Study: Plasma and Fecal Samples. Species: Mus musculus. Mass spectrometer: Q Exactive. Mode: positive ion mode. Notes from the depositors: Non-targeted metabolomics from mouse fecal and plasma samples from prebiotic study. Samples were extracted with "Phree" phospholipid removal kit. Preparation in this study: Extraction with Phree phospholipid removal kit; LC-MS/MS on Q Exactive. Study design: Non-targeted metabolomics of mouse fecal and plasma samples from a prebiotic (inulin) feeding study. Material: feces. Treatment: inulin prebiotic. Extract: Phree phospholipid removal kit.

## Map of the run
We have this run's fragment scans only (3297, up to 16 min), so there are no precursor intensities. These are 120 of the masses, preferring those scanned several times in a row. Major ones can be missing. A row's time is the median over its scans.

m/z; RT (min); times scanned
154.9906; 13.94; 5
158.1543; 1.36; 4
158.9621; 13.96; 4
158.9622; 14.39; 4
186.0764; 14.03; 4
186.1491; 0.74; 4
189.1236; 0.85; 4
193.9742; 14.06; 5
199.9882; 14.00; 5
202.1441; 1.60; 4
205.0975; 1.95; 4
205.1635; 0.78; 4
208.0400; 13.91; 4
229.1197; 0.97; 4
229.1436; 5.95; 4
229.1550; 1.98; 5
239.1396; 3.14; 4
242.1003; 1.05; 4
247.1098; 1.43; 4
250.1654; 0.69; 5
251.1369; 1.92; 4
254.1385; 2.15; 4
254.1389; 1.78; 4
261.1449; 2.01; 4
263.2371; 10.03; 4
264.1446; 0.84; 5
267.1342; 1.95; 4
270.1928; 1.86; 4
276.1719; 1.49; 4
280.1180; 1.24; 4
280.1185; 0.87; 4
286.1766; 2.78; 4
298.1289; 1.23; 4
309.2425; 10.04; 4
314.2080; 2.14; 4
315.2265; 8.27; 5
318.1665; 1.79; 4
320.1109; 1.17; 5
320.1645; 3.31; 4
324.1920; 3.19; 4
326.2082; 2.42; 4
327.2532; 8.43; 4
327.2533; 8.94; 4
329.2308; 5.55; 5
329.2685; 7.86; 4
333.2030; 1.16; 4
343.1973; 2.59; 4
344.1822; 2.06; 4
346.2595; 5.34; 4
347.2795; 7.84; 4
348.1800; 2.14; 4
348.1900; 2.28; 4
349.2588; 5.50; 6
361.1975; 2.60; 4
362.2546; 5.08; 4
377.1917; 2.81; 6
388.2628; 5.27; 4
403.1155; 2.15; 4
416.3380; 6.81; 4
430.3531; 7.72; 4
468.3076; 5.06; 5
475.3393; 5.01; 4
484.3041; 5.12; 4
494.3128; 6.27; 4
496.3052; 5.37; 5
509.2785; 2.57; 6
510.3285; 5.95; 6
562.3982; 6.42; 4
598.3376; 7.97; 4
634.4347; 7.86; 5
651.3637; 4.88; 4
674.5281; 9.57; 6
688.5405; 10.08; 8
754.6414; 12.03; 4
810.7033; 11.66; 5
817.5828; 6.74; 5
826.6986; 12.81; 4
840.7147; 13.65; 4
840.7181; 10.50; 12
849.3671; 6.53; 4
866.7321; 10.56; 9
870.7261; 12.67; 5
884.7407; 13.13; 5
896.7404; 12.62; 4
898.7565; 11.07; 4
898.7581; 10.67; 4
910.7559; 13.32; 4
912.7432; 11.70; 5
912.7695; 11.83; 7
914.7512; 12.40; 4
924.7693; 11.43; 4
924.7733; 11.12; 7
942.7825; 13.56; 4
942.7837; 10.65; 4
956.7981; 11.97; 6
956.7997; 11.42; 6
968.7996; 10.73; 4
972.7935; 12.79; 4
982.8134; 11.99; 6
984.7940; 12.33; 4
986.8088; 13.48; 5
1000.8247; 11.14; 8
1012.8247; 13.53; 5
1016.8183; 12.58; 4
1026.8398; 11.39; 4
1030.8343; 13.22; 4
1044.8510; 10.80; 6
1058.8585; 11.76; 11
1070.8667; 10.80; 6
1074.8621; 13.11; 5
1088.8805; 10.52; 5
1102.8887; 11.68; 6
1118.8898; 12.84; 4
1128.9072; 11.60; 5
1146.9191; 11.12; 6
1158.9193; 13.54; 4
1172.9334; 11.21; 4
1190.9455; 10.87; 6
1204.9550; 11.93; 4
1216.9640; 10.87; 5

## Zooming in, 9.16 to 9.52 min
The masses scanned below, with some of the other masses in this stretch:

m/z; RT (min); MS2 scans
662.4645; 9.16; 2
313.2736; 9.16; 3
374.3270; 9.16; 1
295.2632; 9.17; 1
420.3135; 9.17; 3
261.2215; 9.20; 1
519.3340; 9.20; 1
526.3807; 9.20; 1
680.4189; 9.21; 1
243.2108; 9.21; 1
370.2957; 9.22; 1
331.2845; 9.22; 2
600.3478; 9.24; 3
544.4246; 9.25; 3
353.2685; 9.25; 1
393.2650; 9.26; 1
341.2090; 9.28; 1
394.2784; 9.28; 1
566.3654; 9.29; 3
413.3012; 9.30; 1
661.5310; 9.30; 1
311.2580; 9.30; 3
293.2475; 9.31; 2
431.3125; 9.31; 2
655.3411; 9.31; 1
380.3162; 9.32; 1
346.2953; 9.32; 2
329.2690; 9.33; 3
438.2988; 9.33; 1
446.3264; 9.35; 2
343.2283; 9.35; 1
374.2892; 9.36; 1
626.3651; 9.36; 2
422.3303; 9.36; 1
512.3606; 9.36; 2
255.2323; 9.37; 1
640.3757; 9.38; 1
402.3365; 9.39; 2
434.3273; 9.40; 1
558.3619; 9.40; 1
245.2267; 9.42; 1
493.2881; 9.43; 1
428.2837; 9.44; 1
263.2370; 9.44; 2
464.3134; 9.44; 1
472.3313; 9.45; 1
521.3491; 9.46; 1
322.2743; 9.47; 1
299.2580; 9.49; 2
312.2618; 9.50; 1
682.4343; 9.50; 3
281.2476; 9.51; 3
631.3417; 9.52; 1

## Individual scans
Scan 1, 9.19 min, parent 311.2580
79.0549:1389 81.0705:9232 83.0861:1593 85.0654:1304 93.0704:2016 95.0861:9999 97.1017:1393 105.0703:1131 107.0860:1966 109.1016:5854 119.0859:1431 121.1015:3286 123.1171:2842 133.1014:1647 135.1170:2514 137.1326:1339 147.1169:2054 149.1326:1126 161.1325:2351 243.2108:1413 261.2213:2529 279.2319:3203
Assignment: Ion formula C19H35O3+; adduct and structure open. Confidence 1.00.
Fragment ions: 279.2319 C18H31O2+ loss of CH4O | 261.2213 C18H29O+ | 243.2108 C18H27+ | 161.1325 C12H17+ | 149.1326 C11H17+ | 147.1169 C11H15+ | 137.1326 C10H17+ | 135.1170 C10H15+ | 133.1014 C10H13+ | 123.1171 C9H15+ | 121.1015 C9H13+ | 119.0859 C9H11+ | 109.1016 C8H13+ | 107.0860 C8H11+ | 105.0703 C8H9+ | 97.1017 C7H13+ | 95.0861 C7H11+ | 93.0704 C7H9+ | 85.0654 C5H9O+ | 83.0861 C6H11+ | 81.0705 C6H9+ | 79.0549 C6H7+

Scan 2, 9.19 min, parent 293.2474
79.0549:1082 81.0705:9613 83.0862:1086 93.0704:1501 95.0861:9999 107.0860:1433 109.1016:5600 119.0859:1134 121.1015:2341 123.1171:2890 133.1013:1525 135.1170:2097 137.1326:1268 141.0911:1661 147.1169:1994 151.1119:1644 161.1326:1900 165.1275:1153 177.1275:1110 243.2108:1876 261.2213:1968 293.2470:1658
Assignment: C19H33O2+; most likely C19H32O2 as [M+H]+. No structure assigned. Confidence 0.93. Class: Fatty Acyls.
Fragment ions: 293.2470 precursor | 261.2213 C18H29O+ loss of CH4O | 243.2108 C18H27+ | 177.1275 C12H17O+ | 165.1275 C11H17O+ | 161.1326 C12H17+ | 151.1119 C10H15O+ | 147.1169 C11H15+ | 141.0911 C8H13O2+ | 137.1326 C10H17+ | 135.1170 C10H15+ | 133.1013 C10H13+ | 123.1171 C9H15+ | 121.1015 C9H13+ | 119.0859 C9H11+ | 109.1016 C8H13+ | 107.0860 C8H11+ | 95.0861 C7H11+ | 93.0704 C7H9+ | 83.0862 C6H11+ | 81.0705 C6H9+ | 79.0549 C6H7+

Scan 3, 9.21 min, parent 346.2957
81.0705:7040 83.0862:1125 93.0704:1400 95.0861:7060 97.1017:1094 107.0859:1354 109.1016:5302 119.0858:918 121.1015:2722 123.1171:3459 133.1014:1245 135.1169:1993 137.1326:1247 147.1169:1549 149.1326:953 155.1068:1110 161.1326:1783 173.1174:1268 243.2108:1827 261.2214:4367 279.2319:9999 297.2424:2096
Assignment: C19H40NO4+; most likely C19H36O4 as [M+NH4]+. No structure assigned. Confidence 0.92.
Fragment ions: 297.2424 C18H33O3+ | 279.2319 C18H31O2+ | 261.2214 C18H29O+ | 243.2108 C18H27+ | 173.1174 C9H17O3+ | 161.1326 C12H17+ | 155.1068 C9H15O2+ | 149.1326 C11H17+ | 147.1169 C11H15+ | 137.1326 C10H17+ | 135.1169 C10H15+ | 133.1014 C10H13+ | 123.1171 C9H15+ | 121.1015 C9H13+ | 119.0858 C9H11+ | 109.1016 C8H13+ | 107.0859 C8H11+ | 97.1017 C7H13+ | 95.0861 C7H11+ | 93.0704 C7H9+ | 83.0862 C6H11+ | 81.0705 C6H9+

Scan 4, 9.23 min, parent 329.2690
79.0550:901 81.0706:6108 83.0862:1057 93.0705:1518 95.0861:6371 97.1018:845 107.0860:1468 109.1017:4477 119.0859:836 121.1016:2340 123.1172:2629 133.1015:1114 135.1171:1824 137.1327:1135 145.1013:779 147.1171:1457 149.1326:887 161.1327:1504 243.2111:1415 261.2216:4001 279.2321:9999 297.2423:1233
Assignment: Comes out with scan 3, and the two masses fit one molecule, C19H36O4, as [M+NH4]+ there and [M+H]+ here. That would make the ion C19H37O4+.
Fragment ions: 297.2423 C18H33O3+ loss of CH4O | 279.2321 C18H31O2+ | 261.2216 C18H29O+ | 243.2111 C18H27+ | 161.1327 C12H17+ | 149.1326 C11H17+ | 147.1171 C11H15+ | 145.1013 C11H13+ | 137.1327 C10H17+ | 135.1171 C10H15+ | 133.1015 C10H13+ | 123.1172 C9H15+ | 121.1016 C9H13+ | 119.0859 C9H11+ | 109.1017 C8H13+ | 107.0860 C8H11+ | 97.1018 C7H13+ | 95.0861 C7H11+ | 93.0705 C7H9+ | 83.0862 C6H11+ | 81.0706 C6H9+ | 79.0550 C6H7+

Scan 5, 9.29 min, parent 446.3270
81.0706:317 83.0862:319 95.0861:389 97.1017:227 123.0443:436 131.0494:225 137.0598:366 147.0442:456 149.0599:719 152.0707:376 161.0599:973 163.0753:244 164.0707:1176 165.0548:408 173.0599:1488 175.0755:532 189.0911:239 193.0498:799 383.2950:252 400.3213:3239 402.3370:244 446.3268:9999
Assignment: Ion formula C27H44NO4+; adduct and structure open. Confidence 0.97.
Fragment ions: 446.3268 precursor | 402.3370 C26H44NO2+ loss of CO2 | 400.3213 C26H42NO2+ loss of CH2O2 | 383.2950 C26H39O2+ loss of CH5NO2 | 193.0498 C10H9O4+ | 189.0911 C12H13O2+ | 175.0755 C11H11O2+ | 173.0599 C11H9O2+ | 165.0548 C9H9O3+ | 164.0707 C9H10NO2+ | 163.0753 C10H11O2+ | 161.0599 C10H9O2+ | 152.0707 C8H10NO2+ | 149.0599 C9H9O2+ | 147.0442 C9H7O2+ | 137.0598 C8H9O2+ | 131.0494 C9H7O+ | 123.0443 C7H7O2+ | 97.1017 C7H13+ | 95.0861 C7H11+ | 83.0862 C6H11+ | 81.0706 C6H9+

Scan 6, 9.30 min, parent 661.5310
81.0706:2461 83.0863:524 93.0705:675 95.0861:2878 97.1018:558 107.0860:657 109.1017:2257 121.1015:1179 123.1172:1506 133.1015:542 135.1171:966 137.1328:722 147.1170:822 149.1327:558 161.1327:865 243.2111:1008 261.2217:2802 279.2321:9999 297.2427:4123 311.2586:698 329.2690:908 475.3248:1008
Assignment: Fragments with one fitting formula: 161.1327 C12H17+, 149.1327 C11H17+, 147.1170 C11H15+, 137.1328 C10H17+, 135.1171 C10H15+, 133.1015 C10H13+, 123.1172 C9H15+, 121.1015 C9H13+, 109.1017 C8H13+, 107.0860 C8H11+, 97.1018 C7H13+, 95.0861 C7H11+, 93.0705 C7H9+, 83.0863 C6H11+, 81.0706 C6H9+. Candidate ion formulas, none certain: C43H69N2O3+ 0.19; C36H74N2O6P+ 0.10.

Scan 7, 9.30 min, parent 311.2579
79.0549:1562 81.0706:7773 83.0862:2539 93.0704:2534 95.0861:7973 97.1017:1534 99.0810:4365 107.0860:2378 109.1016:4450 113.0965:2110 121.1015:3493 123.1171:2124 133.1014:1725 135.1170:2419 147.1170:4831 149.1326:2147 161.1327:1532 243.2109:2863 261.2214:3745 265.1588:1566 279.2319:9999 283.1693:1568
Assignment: A weak lead: FA 18:2;O methyl ester, C19H34O3, [M+H]+. Confidence 0.52.
Fragment ions: 279.2319 C18H31O2+ loss of CH4O | 261.2214 C18H29O+ | 243.2109 C18H27+ | 161.1327 C12H17+ | 149.1326 C11H17+ | 147.1170 C11H15+ | 135.1170 C10H15+ | 133.1014 C10H13+ | 123.1171 C9H15+ | 121.1015 C9H13+ | 113.0965 C7H13O+ | 109.1016 C8H13+ | 107.0860 C8H11+ | 99.0810 C6H11O+ | 97.1017 C7H13+ | 95.0861 C7H11+ | 93.0704 C7H9+ | 83.0862 C6H11+ | 81.0706 C6H9+ | 79.0549 C6H7+

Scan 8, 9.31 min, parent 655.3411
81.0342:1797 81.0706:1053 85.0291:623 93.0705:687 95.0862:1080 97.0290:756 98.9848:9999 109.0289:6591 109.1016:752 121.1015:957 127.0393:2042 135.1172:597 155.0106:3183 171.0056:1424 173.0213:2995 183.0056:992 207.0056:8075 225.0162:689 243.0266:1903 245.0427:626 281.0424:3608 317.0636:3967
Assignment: A weak lead: PI 21:1, C30H55O13P, [M+H]+. Confidence 0.56.
Fragment ions: 317.0636 C9H18O10P+ | 281.0424 C9H14O8P+ | 245.0427 C6H14O8P+ | 243.0266 C6H12O8P+ | 225.0162 C6H10O7P+ | 207.0056 C6H8O6P+ | 183.0056 C4H8O6P+ | 173.0213 C3H10O6P+ | 171.0056 C3H8O6P+ | 155.0106 C3H8O5P+ | 135.1172 C10H15+ | 127.0393 C6H7O3+ | 121.1015 C9H13+ | 109.1016 C8H13+ | 109.0289 C6H5O2+ | 98.9848 H4O4P+ | 97.0290 C5H5O2+ | 95.0862 C7H11+ | 93.0705 C7H9+ | 85.0291 C4H5O2+ | 81.0706 C6H9+ | 81.0342 C5H5O+

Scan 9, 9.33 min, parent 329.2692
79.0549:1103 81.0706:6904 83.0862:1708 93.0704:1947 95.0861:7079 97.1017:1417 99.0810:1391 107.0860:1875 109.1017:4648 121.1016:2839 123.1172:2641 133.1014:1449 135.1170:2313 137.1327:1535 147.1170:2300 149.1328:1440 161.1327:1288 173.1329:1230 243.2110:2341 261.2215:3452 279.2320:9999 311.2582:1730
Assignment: Elutes with scan 3, and together they fit one molecule, C19H36O4, as [M+NH4]+ there and [M+H]+ here. So this ion is probably C19H37O4+.
Fragment ions: 311.2582 C19H35O3+ loss of H2O | 279.2320 C18H31O2+ | 261.2215 C18H29O+ | 243.2110 C18H27+ | 173.1329 C13H17+ | 161.1327 C12H17+ | 149.1328 C11H17+ | 147.1170 C11H15+ | 137.1327 C10H17+ | 135.1170 C10H15+ | 133.1014 C10H13+ | 123.1172 C9H15+ | 121.1016 C9H13+ | 109.1017 C8H13+ | 107.0860 C8H11+ | 99.0810 C6H11O+ | 97.1017 C7H13+ | 95.0861 C7H11+ | 93.0704 C7H9+ | 83.0862 C6H11+ | 81.0706 C6H9+ | 79.0549 C6H7+

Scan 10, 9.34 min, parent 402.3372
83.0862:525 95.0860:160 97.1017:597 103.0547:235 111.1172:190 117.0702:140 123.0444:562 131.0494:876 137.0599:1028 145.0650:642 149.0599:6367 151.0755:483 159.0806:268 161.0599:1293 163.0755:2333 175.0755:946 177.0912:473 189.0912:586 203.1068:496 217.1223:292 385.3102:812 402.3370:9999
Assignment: Ion formula C26H44NO2+; adduct and structure open. Confidence 0.99.
Fragment ions: 402.3370 precursor | 385.3102 C26H41O2+ loss of NH3 | 217.1223 C14H17O2+ | 203.1068 C13H15O2+ | 189.0912 C12H13O2+ | 177.0912 C11H13O2+ | 175.0755 C11H11O2+ | 163.0755 C10H11O2+ | 161.0599 C10H9O2+ | 159.0806 C11H11O+ | 151.0755 C9H11O2+ | 149.0599 C9H9O2+ | 145.0650 C10H9O+ | 137.0599 C8H9O2+ | 131.0494 C9H7O+ | 123.0444 C7H7O2+ | 97.1017 C7H13+ | 83.0862 C6H11+

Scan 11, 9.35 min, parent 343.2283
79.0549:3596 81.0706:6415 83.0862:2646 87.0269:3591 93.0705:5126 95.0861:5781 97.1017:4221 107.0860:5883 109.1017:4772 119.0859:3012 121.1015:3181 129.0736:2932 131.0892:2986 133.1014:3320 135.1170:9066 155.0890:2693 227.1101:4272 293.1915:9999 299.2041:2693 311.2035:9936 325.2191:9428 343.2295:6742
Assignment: Ion formula probably C19H35O3S+. Confidence 0.65.
Fragment ions: 343.2295 precursor | 325.2191 C19H33O2S+ loss of H2O | 311.2035 C18H31O2S+ loss of CH4O | 299.2041 C17H31O2S+ loss of C2H4O | 227.1101 C12H19O2S+ | 155.0890 C9H15S+ | 135.1170 C10H15+ | 133.1014 C10H13+ | 131.0892 C7H15S+ | 129.0736 C7H13S+ | 121.1015 C9H13+ | 119.0859 C9H11+ | 109.1017 C8H13+ | 107.0860 C8H11+ | 97.1017 C7H13+ | 95.0861 C7H11+ | 93.0705 C7H9+ | 87.0269 C4H7S+ | 83.0862 C6H11+ | 81.0706 C6H9+ | 79.0549 C6H7+

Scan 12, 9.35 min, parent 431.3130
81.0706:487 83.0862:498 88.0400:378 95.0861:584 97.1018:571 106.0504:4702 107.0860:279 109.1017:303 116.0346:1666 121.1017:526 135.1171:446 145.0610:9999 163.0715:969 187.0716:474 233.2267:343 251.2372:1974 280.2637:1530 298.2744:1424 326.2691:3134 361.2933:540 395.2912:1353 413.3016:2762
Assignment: C22H43N2O6+; most likely C22H42N2O6 as [M+H]+. No structure assigned. Confidence 0.98. Class: Carboxylic acids and derivatives.
Fragment ions: 413.3016 C22H41N2O5+ loss of H2O | 395.2912 C22H39N2O4+ loss of 2 H2O | 326.2691 C19H36NO3+ | 298.2744 C18H36NO2+ | 280.2637 C18H34NO+ | 251.2372 C17H31O+ | 187.0716 C7H11N2O4+ | 163.0715 C5H11N2O4+ | 145.0610 C5H9N2O3+ | 135.1171 C10H15+ | 121.1017 C9H13+ | 116.0346 C4H6NO3+ | 106.0504 C3H8NO3+ | 97.1018 C7H13+ | 95.0861 C7H11+ | 83.0862 C6H11+ | 81.0706 C6H9+

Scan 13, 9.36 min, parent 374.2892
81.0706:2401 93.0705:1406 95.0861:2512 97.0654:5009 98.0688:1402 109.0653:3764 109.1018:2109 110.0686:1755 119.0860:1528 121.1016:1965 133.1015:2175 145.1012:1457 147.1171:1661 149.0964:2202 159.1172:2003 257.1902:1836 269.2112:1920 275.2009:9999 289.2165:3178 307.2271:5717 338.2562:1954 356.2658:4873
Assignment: C20H40NO5+; most likely C20H36O5 as [M+NH4]+. No structure assigned. Confidence 0.75.
Fragment ions: 307.2271 C19H31O3+ | 289.2165 C19H29O2+ | 275.2009 C18H27O2+ | 269.2112 C16H29O3+ | 257.1902 C18H25O+ | 159.1172 C12H15+ | 149.0964 C10H13O+ | 147.1171 C11H15+ | 145.1012 C11H13+ | 133.1015 C10H13+ | 121.1016 C9H13+ | 119.0860 C9H11+ | 109.1018 C8H13+ | 109.0653 C7H9O+ | 97.0654 C6H9O+ | 95.0861 C7H11+ | 93.0705 C7H9+ | 81.0706 C6H9+

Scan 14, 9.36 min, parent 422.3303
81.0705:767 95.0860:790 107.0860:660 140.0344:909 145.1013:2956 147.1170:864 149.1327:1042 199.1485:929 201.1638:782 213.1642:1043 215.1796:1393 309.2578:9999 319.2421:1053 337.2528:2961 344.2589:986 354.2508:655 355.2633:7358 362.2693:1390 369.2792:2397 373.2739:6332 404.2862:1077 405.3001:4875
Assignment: Fragments with one fitting formula: 149.1327 C11H17+, 147.1170 C11H15+, 145.1013 C11H13+, 140.0344 C6H6NO3+, 107.0860 C8H11+, 95.0860 C7H11+, 81.0705 C6H9+.

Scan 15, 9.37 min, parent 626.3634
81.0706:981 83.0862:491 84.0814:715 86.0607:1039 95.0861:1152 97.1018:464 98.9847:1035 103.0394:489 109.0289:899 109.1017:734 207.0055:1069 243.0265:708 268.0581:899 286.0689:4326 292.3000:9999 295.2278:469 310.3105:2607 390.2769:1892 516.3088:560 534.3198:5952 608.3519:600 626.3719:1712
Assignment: Fragments with one fitting formula: 109.1017 C8H13+, 109.0289 C6H5O2+, 95.0861 C7H11+, 86.0607 C4H8NO+, 84.0814 C5H10N+, 81.0706 C6H9+.

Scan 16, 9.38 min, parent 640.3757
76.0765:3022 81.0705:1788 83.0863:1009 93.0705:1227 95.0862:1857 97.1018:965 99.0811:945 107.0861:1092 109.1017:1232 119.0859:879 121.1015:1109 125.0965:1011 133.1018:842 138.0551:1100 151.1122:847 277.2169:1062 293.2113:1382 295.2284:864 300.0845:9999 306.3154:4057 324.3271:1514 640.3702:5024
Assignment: Fragments with one fitting formula: 151.1122 C10H15O+, 133.1018 C10H13+, 125.0965 C8H13O+, 121.1015 C9H13+, 119.0859 C9H11+, 109.1017 C8H13+, 107.0861 C8H11+, 99.0811 C6H11O+, 97.1018 C7H13+, 95.0862 C7H11+, 93.0705 C7H9+, 83.0863 C6H11+, 81.0705 C6H9+, 76.0765 C3H10NO+.

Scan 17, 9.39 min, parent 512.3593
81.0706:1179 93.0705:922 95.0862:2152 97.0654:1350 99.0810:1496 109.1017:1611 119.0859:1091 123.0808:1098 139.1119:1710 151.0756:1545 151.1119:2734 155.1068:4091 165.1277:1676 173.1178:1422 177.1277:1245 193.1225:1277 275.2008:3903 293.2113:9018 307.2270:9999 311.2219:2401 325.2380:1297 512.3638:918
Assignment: Candidate ion formulas, none certain: C28H50NO7+ 0.79. Under C28H50NO7+: assigned ions: 325.2380 C19H33O4+, 311.2219 C18H31O4+, 307.2270 C19H31O3+, 293.2113 C18H29O3+, 275.2008 C18H27O2+, 193.1225 C12H17O2+, 177.1277 C12H17O+, 173.1178 C9H17O3+, 165.1277 C11H17O+, 155.1068 C9H15O2+, 151.1119 C10H15O+, 151.0756 C9H11O2+, 139.1119 C9H15O+, 123.0808 C8H11O+, 119.0859 C9H11+, 109.1017 C8H13+, 99.0810 C6H11O+, 97.0654 C6H9O+, 95.0862 C7H11+, 93.0705 C7H9+, 81.0706 C6H9+.

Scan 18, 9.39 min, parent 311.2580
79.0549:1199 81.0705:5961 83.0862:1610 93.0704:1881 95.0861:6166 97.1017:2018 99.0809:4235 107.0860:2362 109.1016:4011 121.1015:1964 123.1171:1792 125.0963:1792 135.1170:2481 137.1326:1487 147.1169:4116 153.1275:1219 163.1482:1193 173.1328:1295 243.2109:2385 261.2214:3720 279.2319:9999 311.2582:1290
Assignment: Ion formula C19H35O3+; adduct and structure open. Confidence 1.00. Class: Fatty Acyls.
Fragment ions: 311.2582 precursor | 279.2319 C18H31O2+ loss of CH4O | 261.2214 C18H29O+ | 243.2109 C18H27+ | 163.1482 C12H19+ | 153.1275 C10H17O+ | 147.1169 C11H15+ | 137.1326 C10H17+ | 135.1170 C10H15+ | 125.0963 C8H13O+ | 123.1171 C9H15+ | 121.1015 C9H13+ | 109.1016 C8H13+ | 107.0860 C8H11+ | 99.0809 C6H11O+ | 97.1017 C7H13+ | 95.0861 C7H11+ | 93.0704 C7H9+ | 83.0862 C6H11+ | 81.0705 C6H9+ | 79.0549 C6H7+

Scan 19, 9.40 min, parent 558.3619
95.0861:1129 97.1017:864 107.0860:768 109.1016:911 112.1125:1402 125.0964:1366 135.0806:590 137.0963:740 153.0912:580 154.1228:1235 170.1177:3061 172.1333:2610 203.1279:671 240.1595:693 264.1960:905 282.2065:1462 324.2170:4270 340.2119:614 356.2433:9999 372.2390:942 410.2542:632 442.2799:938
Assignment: Fragments with one fitting formula: 112.1125 C7H14N+, 109.1016 C8H13+, 107.0860 C8H11+, 97.1017 C7H13+, 95.0861 C7H11+. Candidate ion formulas, none certain: C29H52NO9+ 0.24.

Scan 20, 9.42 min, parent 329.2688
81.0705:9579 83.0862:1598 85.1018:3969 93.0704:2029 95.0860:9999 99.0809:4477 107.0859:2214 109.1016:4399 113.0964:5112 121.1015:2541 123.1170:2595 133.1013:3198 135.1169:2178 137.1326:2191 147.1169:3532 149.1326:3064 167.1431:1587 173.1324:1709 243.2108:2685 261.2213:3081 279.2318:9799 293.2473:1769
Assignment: This mass peaks at the same time as that of scan 3, and the two masses fit one molecule, C19H36O4, as [M+NH4]+ there and [M+H]+ here. A weak lead: FA 18:1;O2 methyl ester, C19H36O4, [M+H]+. Confidence 0.69.
Fragment ions: 293.2473 C19H33O2+ loss of 2 H2O | 279.2318 C18H31O2+ | 261.2213 C18H29O+ | 243.2108 C18H27+ | 173.1324 C13H17+ | 167.1431 C11H19O+ | 149.1326 C11H17+ | 147.1169 C11H15+ | 137.1326 C10H17+ | 135.1169 C10H15+ | 133.1013 C10H13+ | 123.1170 C9H15+ | 121.1015 C9H13+ | 113.0964 C7H13O+ | 109.1016 C8H13+ | 107.0859 C8H11+ | 99.0809 C6H11O+ | 95.0860 C7H11+ | 93.0704 C7H9+ | 85.1018 C6H13+ | 83.0862 C6H11+ | 81.0705 C6H9+

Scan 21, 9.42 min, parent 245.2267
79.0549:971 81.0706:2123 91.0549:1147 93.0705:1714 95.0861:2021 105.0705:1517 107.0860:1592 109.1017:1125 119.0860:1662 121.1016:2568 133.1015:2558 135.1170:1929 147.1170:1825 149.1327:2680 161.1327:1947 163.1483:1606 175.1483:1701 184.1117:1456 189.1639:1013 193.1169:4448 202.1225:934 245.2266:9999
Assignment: Mass differences fit C4H8 to 189.1639. Fragments with one fitting formula: 163.1483 C12H19+, 161.1327 C12H17+, 149.1327 C11H17+, 147.1170 C11H15+, 135.1170 C10H15+, 133.1015 C10H13+, 121.1016 C9H13+, 119.0860 C9H11+, 109.1017 C8H13+, 107.0860 C8H11+, 105.0705 C8H9+, 95.0861 C7H11+, 93.0705 C7H9+, 91.0549 C7H7+, 81.0706 C6H9+, 79.0549 C6H7+. Often a marker: 91.0549 (benzyl or tropylium); isomers are possible.

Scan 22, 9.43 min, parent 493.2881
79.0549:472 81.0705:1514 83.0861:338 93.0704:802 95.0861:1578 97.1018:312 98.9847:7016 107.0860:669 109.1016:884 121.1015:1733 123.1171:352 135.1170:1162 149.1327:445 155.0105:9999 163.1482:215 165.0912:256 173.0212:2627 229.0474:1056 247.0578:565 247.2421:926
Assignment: Fragments with one fitting formula: 135.1170 C10H15+, 121.1015 C9H13+, 109.1016 C8H13+, 107.0860 C8H11+, 95.0861 C7H11+, 93.0704 C7H9+, 81.0705 C6H9+.

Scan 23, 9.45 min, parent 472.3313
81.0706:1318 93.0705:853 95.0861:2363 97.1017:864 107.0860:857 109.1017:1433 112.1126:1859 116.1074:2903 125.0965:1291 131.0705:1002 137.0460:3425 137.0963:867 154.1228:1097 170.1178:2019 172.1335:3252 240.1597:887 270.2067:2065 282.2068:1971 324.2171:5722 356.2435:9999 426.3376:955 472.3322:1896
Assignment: Fragments with one fitting formula: 125.0965 C8H13O+, 116.1074 C6H14NO+, 112.1126 C7H14N+, 109.1017 C8H13+, 107.0860 C8H11+, 97.1017 C7H13+, 95.0861 C7H11+, 93.0705 C7H9+, 81.0706 C6H9+.

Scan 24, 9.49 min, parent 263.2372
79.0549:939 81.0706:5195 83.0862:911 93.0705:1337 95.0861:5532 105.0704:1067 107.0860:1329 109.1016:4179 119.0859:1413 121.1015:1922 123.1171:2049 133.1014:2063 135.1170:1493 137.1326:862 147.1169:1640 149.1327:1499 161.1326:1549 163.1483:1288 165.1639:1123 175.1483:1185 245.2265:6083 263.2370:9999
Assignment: Ion formula C18H31O+; adduct and structure open. Confidence 1.00. Class: Fatty Acyls.
Fragment ions: 263.2370 precursor | 245.2265 C18H29+ loss of H2O | 175.1483 C13H19+ loss of C5H12O | 165.1639 C12H21+ loss of C6H10O | 163.1483 C12H19+ | 161.1326 C12H17+ | 149.1327 C11H17+ | 147.1169 C11H15+ | 137.1326 C10H17+ | 135.1170 C10H15+ | 133.1014 C10H13+ | 123.1171 C9H15+ | 121.1015 C9H13+ | 119.0859 C9H11+ | 109.1016 C8H13+ | 107.0860 C8H11+ | 105.0704 C8H9+ | 95.0861 C7H11+ | 93.0705 C7H9+ | 83.0862 C6H11+ | 81.0706 C6H9+ | 79.0549 C6H7+

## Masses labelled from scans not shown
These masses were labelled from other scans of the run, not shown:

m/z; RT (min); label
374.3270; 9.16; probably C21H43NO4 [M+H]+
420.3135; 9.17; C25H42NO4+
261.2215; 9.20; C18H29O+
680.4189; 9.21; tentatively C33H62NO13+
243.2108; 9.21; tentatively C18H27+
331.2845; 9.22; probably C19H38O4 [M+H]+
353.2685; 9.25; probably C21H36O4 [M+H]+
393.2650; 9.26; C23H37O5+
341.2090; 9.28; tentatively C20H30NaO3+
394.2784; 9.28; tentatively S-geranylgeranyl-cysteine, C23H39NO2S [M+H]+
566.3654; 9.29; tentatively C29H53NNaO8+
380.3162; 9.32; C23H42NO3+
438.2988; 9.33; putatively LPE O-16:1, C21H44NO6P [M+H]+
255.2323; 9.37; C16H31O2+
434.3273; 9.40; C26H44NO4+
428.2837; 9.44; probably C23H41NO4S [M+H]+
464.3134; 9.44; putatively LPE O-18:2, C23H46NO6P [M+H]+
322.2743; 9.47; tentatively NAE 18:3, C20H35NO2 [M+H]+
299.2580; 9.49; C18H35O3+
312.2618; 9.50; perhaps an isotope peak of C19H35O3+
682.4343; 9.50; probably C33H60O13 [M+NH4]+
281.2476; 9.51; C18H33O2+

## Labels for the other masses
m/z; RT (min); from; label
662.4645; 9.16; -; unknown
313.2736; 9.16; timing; probably [M+H-H2O]+ of the molecule that gives 331.2845 (C19H38O4)
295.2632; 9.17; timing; probably [M+H-2H2O]+ of the molecule that gives 331.2845 (C19H38O4)
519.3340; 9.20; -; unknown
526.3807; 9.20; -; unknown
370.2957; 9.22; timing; probably [M+NH4]+ of the molecule that gives 353.2685 (C21H36O4)
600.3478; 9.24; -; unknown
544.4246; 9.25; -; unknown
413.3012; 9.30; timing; probably [M+H-H2O]+ of the molecule that gives 431.3125 (C22H42N2O6)
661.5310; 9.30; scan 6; unknown
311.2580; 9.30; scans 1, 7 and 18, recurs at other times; tentatively FA 18:2;O methyl ester, C19H34O3 [M+H]+ (perhaps background, or a peak's tail)
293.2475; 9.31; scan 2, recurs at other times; probably C19H32O2 [M+H]+ (perhaps background, or a peak's tail)
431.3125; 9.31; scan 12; probably C22H42N2O6 [M+H]+
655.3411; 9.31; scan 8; tentatively PI 21:1, C30H55O13P [M+H]+
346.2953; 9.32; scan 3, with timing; probably [M+NH4]+ of the molecule that gives 329.2690 (tentatively FA 18:1;O2 methyl ester)
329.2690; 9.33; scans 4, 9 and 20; tentatively FA 18:1;O2 methyl ester, C19H36O4 [M+H]+
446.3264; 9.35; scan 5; C27H44NO4+
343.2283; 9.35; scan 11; tentatively C19H35O3S+
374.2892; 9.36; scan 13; probably C20H36O5 [M+NH4]+
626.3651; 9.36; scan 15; unknown
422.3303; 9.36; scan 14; unknown
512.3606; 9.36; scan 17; unknown
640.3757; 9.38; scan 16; unknown
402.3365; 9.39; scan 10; C26H44NO2+
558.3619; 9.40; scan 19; unknown
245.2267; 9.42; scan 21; unknown
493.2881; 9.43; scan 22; unknown
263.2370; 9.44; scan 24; C18H31O+
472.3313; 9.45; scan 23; unknown
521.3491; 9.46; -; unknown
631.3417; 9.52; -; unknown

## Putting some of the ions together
- At 9.22 min, 3 masses probably come from one molecule, C19H38O4: 331.2845 [M+H]+, 313.2736 [M+H-H2O]+ and 295.2632 [M+H-2H2O]+.
- At 9.25 min, 2 masses probably come from one molecule, C21H36O4: 353.2685 [M+H]+ and 370.2957 [M+NH4]+.
- At 9.31 min, 2 masses probably come from one molecule, C22H42N2O6: 431.3125 [M+H]+ and 413.3012 [M+H-H2O]+.
- At 9.33 min, 2 masses probably come from one molecule, tentatively FA 18:1;O2 methyl ester (C19H36O4): 329.2690 [M+H]+ and 346.2953 [M+NH4]+.